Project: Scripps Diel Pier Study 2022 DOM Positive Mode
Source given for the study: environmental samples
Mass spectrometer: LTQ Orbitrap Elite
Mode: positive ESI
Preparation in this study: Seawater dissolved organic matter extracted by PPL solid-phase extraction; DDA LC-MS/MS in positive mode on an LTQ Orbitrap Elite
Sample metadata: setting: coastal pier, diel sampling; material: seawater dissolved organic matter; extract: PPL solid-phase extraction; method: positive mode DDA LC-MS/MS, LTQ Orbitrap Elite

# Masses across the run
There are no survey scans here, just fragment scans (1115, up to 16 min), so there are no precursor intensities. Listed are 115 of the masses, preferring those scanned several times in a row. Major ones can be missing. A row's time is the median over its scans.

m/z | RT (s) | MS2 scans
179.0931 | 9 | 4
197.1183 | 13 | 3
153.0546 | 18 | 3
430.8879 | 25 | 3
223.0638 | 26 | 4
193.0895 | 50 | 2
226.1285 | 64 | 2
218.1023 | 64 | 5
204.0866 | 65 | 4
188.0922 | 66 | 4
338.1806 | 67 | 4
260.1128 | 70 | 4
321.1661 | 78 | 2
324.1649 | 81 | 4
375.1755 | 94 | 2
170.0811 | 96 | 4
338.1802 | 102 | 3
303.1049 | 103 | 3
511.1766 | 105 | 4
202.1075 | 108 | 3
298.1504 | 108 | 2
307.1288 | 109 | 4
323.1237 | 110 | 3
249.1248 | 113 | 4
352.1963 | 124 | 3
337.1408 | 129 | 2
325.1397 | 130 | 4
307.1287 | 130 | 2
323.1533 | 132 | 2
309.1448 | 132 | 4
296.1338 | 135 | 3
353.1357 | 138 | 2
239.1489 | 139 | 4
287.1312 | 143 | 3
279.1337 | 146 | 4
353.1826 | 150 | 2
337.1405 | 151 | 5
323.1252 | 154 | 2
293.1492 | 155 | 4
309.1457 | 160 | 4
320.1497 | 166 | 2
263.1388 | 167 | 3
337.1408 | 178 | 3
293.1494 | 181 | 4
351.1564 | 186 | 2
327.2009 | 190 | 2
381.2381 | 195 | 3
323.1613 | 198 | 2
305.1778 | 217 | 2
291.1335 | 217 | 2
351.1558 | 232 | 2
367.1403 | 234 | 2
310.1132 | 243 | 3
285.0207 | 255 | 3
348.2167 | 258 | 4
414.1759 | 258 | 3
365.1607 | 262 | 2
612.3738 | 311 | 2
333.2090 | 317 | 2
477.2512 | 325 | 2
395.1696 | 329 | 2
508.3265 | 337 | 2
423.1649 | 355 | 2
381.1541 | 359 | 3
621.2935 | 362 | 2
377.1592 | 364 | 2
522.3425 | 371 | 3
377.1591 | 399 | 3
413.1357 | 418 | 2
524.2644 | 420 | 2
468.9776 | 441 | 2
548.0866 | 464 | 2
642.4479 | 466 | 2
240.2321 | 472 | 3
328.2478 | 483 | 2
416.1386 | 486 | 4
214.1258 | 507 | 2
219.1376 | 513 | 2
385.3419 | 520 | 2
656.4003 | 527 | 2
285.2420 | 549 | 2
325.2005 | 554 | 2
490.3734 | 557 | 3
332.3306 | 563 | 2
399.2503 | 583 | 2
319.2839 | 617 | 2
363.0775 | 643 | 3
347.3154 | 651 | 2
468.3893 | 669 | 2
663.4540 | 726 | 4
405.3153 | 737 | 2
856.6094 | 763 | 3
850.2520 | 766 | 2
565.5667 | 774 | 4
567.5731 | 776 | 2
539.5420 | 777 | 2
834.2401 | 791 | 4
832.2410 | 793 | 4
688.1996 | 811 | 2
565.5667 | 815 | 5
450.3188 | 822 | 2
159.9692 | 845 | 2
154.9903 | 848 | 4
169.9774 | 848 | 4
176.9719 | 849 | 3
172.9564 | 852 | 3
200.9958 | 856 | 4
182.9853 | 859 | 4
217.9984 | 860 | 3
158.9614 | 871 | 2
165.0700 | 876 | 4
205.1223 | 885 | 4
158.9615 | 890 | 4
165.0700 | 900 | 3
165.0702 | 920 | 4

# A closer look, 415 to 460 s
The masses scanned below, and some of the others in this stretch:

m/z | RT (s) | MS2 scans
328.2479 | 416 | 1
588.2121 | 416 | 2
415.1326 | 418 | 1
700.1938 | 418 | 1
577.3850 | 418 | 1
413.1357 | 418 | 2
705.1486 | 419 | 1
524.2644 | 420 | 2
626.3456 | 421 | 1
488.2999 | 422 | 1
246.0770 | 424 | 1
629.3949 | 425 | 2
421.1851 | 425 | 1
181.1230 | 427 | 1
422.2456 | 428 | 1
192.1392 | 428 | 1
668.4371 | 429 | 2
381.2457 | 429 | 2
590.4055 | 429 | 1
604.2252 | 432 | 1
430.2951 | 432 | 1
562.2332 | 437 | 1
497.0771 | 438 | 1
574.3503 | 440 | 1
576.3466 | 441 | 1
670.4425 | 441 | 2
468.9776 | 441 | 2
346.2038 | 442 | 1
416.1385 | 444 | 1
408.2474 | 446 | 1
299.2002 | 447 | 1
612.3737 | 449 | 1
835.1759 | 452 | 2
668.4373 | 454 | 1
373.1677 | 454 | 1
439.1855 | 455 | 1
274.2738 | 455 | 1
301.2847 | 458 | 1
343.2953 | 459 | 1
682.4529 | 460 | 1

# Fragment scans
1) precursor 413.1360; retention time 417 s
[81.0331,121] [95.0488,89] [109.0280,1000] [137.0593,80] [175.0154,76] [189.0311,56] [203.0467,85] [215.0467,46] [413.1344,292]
Tentative formulas, best first: C19H26O8P+, score 0.78; C20H26ClO7+, score 0.13. The first would be C19H25O8P as [M+H]+. If C19H26O8P+: fragments: 215.0467 C9H12O4P+, 203.0467 C8H12O4P+, 189.0311 C7H10O4P+, 175.0154 C6H8O4P+, 137.0593 C8H9O2+, 109.0280 C6H5O2+, 95.0488 C6H7O+, 81.0331 C5H5O+.

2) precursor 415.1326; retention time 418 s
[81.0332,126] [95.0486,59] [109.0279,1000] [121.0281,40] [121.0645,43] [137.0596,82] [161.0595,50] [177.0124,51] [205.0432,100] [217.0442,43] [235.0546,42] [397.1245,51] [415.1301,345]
Low-mass fragments fit 137.0596 C8H9O2+, 109.0279 C6H5O2+, 95.0486 C6H7O+, 81.0332 C5H5O+.

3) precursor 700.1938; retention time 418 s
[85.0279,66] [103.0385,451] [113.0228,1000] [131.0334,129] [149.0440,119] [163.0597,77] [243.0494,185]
C26H38NO21+; most likely C26H34O21 as [M+NH4]+. No structure assigned. (p = 0.89).
Peak assignments:
85.0279 C4H5O2+
103.0385 C4H7O3+
113.0228 C5H5O3+
131.0334 C5H7O4+
149.0440 C5H9O5+
163.0597 C6H11O5+
243.0494 C10H11O7+

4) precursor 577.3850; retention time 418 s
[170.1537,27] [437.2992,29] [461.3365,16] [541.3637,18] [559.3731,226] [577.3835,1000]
Tentative composition C32H53N2O7+. (p = 0.66).
Peak assignments:
170.1537 C10H20NO+
437.2992 C24H41N2O5+
461.3365 C27H45N2O4+
541.3637 C32H49N2O5+
559.3731 C32H51N2O6+
577.3835 C32H53N2O7+ precursor

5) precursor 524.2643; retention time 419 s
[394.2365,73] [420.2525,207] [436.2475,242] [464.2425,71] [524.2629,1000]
Tentative composition C30H38NO7+. (p = 0.69).
Peak assignments:
394.2365 C25H32NO3+
420.2525 C27H34NO3+
436.2475 C27H34NO4+
464.2425 C28H34NO5+
524.2629 C30H38NO7+ precursor

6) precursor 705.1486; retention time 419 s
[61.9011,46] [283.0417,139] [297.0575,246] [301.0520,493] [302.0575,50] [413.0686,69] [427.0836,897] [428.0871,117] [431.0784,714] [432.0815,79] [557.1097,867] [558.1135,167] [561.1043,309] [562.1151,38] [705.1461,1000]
Comes out with scan 3, and the two masses fit one molecule, C26H34O21, as [M+NH4]+ there and [M+Na]+ here. The ion is then C26H34NaO21+.
Peak assignments:
283.0417 C10H12NaO8+
297.0575 C11H14NaO8+
301.0520 C10H14NaO9+
427.0836 C16H20NaO12+
431.0784 C15H20NaO13+
557.1097 C21H26NaO16+
561.1043 C20H26NaO17+
705.1461 C26H34NaO21+ precursor

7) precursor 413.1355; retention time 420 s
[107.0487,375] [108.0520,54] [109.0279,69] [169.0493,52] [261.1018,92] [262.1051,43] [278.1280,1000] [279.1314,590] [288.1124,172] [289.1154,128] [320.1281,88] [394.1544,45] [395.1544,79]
Low-mass fragments fit 169.0493 C8H9O4+, 109.0279 C6H5O2+, 107.0487 C7H7O+.

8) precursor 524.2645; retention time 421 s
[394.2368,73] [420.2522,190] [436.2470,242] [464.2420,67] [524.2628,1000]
Tentative composition C30H38NO7+. (p = 0.69).
Peak assignments:
394.2368 C25H32NO3+
420.2522 C27H34NO3+
436.2470 C27H34NO4+
464.2420 C28H34NO5+
524.2628 C30H38NO7+ precursor

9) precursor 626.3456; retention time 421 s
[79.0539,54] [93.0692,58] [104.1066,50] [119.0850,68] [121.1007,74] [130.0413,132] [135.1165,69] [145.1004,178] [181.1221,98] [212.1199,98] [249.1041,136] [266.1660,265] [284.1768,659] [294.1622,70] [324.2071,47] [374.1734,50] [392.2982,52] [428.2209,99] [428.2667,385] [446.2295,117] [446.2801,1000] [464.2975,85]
Neutral losses: C6H12O6 to 446.2801. Low-mass fragments fit 145.1004 C11H13+, 135.1165 C10H15+, 121.1007 C9H13+, 119.0850 C9H11+, 93.0692 C7H9+, 79.0539 C6H7+.

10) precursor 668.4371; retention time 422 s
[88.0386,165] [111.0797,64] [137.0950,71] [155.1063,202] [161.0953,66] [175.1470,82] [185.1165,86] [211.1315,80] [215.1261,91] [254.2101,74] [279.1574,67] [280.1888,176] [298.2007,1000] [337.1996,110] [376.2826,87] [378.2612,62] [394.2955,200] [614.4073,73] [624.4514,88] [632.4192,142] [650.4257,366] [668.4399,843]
Neutral losses: H2O to 650.4257. Low-mass fragments fit 155.1063 C9H15O2+, 111.0797 C7H11O+, 88.0386 C3H6NO2+.

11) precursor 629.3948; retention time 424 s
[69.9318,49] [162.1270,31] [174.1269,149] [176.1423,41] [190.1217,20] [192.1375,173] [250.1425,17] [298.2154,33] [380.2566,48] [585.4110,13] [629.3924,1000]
Tentative formulas, best first: C39H53N2O5+, score 0.17. Low-mass fragments fit 174.1269 C12H16N+, 162.1270 C11H16N+.

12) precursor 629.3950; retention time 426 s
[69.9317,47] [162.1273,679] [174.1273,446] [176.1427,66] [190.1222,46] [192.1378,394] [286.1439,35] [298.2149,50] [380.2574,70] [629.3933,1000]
Tentative formulas, best first: C39H53N2O5+, score 0.14. Low-mass fragments fit 174.1273 C12H16N+, 162.1273 C11H16N+.

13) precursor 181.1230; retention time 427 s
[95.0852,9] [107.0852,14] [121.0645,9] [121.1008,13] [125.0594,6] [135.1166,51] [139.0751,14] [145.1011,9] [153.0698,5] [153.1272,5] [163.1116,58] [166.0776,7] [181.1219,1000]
Likely Dihydroactinidiolide, CC1(C)CCCC2(C)OC(=O)C=C12 (C11H16O2, [M+H]+). (p = 0.82).
Peak assignments:
95.0852 C7H11+
107.0852 C8H11+
121.0645 C8H9O+
121.1008 C9H13+
125.0594 C7H9O2+
135.1166 C10H15+
139.0751 C8H11O2+
145.1011 C11H13+
153.1272 C10H17O+
163.1116 C11H15O+
181.1219 C11H17O2+ precursor
Structure candidates for C11H16O2 [M+H]+, most likely first:
Dihydroactinidiolide, CC1(C)CCCC2(C)OC(=O)C=C12, p=0.82
none of these, p=0.18

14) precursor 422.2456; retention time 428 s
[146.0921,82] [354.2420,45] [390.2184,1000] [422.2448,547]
Neutral losses: CH4O to 390.2184. Low-mass fragments fit 146.0921 C5H12N3O2+.

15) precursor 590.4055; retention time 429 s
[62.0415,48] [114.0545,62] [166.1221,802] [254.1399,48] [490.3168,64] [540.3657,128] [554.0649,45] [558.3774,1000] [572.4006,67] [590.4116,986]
Neutral losses: CH4O to 558.3774. Low-mass fragments fit 166.1221 C10H16NO+, 114.0545 C5H8NO2+.

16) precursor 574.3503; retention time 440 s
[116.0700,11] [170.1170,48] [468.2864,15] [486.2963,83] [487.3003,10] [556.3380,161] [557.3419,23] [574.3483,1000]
Neutral losses: H2O to 556.3380. Low-mass fragments fit 170.1170 C9H16NO2+, 116.0700 C5H10NO2+.

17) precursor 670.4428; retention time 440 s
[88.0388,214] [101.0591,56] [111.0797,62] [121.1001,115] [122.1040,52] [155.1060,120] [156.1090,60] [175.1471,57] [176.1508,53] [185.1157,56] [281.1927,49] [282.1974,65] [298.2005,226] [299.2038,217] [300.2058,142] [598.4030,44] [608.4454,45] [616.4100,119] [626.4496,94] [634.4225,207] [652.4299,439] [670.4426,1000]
Tentative composition C36H62NO10+. What was isolated is the M+2 isotope of that ion.

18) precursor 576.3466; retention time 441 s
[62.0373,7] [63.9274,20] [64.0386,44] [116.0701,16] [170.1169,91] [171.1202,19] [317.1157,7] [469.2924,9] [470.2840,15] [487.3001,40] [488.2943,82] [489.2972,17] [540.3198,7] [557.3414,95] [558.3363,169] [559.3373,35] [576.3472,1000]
Neutral losses: H2O to 558.3363. Low-mass fragments fit 170.1169 C9H16NO2+, 116.0701 C5H10NO2+.

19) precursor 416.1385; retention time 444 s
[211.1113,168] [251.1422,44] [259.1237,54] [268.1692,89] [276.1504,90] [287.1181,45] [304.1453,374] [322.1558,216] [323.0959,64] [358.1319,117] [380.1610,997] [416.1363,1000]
Tentative formulas, best first: C20H28Cl2NO4+, score 0.10. Neutral losses: HCl to 380.1610.

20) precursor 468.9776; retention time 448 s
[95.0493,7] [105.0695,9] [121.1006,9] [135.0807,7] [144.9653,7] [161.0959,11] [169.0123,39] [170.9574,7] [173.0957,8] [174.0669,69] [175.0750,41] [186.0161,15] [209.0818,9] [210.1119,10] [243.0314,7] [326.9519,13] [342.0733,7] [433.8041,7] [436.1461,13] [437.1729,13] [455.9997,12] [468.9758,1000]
Low-mass fragments fit 121.1006 C9H13+, 105.0695 C8H9+, 95.0493 C6H7O+.

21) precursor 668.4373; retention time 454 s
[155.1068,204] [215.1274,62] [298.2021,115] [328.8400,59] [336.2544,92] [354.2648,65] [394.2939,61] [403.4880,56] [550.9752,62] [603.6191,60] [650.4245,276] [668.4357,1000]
Tentative composition C36H62NO10+. This scan alone may not settle the call. (p = 0.79).
Peak assignments:
155.1068 C9H15O2+
215.1274 C11H19O4+
394.2939 C23H40NO4+
650.4245 C36H60NO9+
668.4357 C36H62NO10+ precursor

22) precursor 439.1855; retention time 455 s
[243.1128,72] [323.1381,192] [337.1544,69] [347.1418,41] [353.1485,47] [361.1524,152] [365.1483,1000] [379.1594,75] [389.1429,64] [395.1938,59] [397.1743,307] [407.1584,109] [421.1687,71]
C24H27N2O6+; most likely C24H26N2O6 as [M+H]+. No structure assigned. (p = 0.86).
Peak assignments:
243.1128 C14H15N2O2+
323.1381 C19H19N2O3+
337.1544 C20H21N2O3+
353.1485 C20H21N2O4+
361.1524 C22H21N2O3+
365.1483 C21H21N2O4+
395.1938 C23H27N2O4+
397.1743 C22H25N2O5+
407.1584 C23H23N2O5+

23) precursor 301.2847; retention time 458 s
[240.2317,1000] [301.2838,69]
C17H37N2O2+; most likely C17H36N2O2 as [M+H]+. No structure assigned. (p = 0.86).
Peak assignments:
240.2317 C15H30NO+
301.2838 C17H37N2O2+ precursor
Structure candidates for C17H36N2O2 [M+H]+, most likely first:
lauramidopropyl dimethylamine oxide, CCCCCCCCCCCC(=O)NCCC[N+](C)(C)[O-], p=0.49
none of these, p=0.51

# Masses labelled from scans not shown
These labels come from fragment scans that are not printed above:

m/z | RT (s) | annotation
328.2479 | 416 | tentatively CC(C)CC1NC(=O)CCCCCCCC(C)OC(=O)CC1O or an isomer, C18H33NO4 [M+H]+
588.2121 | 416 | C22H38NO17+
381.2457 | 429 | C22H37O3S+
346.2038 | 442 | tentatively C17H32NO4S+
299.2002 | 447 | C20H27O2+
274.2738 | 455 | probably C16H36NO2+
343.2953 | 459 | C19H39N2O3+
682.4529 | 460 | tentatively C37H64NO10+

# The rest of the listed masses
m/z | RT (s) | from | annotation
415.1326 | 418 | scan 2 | unknown
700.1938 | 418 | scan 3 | probably C26H34O21 [M+NH4]+
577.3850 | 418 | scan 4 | tentatively C32H53N2O7+
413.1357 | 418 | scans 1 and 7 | unknown
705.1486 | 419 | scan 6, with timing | probably [M+Na]+ of the molecule that gives 700.1938 (C26H34O21)
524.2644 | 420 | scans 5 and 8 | tentatively C30H38NO7+
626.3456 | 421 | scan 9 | unknown
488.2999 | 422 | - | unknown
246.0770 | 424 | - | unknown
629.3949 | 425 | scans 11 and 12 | unknown
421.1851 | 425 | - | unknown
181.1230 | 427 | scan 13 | likely Dihydroactinidiolide, C11H16O2 [M+H]+
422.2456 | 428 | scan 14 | unknown
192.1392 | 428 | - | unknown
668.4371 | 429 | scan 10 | unknown
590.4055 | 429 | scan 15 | unknown
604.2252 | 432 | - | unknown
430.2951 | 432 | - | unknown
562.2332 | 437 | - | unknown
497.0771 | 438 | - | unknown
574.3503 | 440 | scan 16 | unknown
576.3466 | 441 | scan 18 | unknown
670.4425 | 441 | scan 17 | perhaps an isotope peak of C36H62NO10+
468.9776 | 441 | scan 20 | unknown
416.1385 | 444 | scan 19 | unknown
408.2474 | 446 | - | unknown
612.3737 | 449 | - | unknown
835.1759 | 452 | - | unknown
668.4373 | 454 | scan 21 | tentatively C36H62NO10+
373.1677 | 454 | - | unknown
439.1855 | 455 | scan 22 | probably C24H26N2O6 [M+H]+
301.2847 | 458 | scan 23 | probably C17H36N2O2 [M+H]+

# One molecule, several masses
- At 418 s, 2 masses probably come from one molecule, C26H34O21: 700.1938 [M+NH4]+ and 705.1486 [M+Na]+.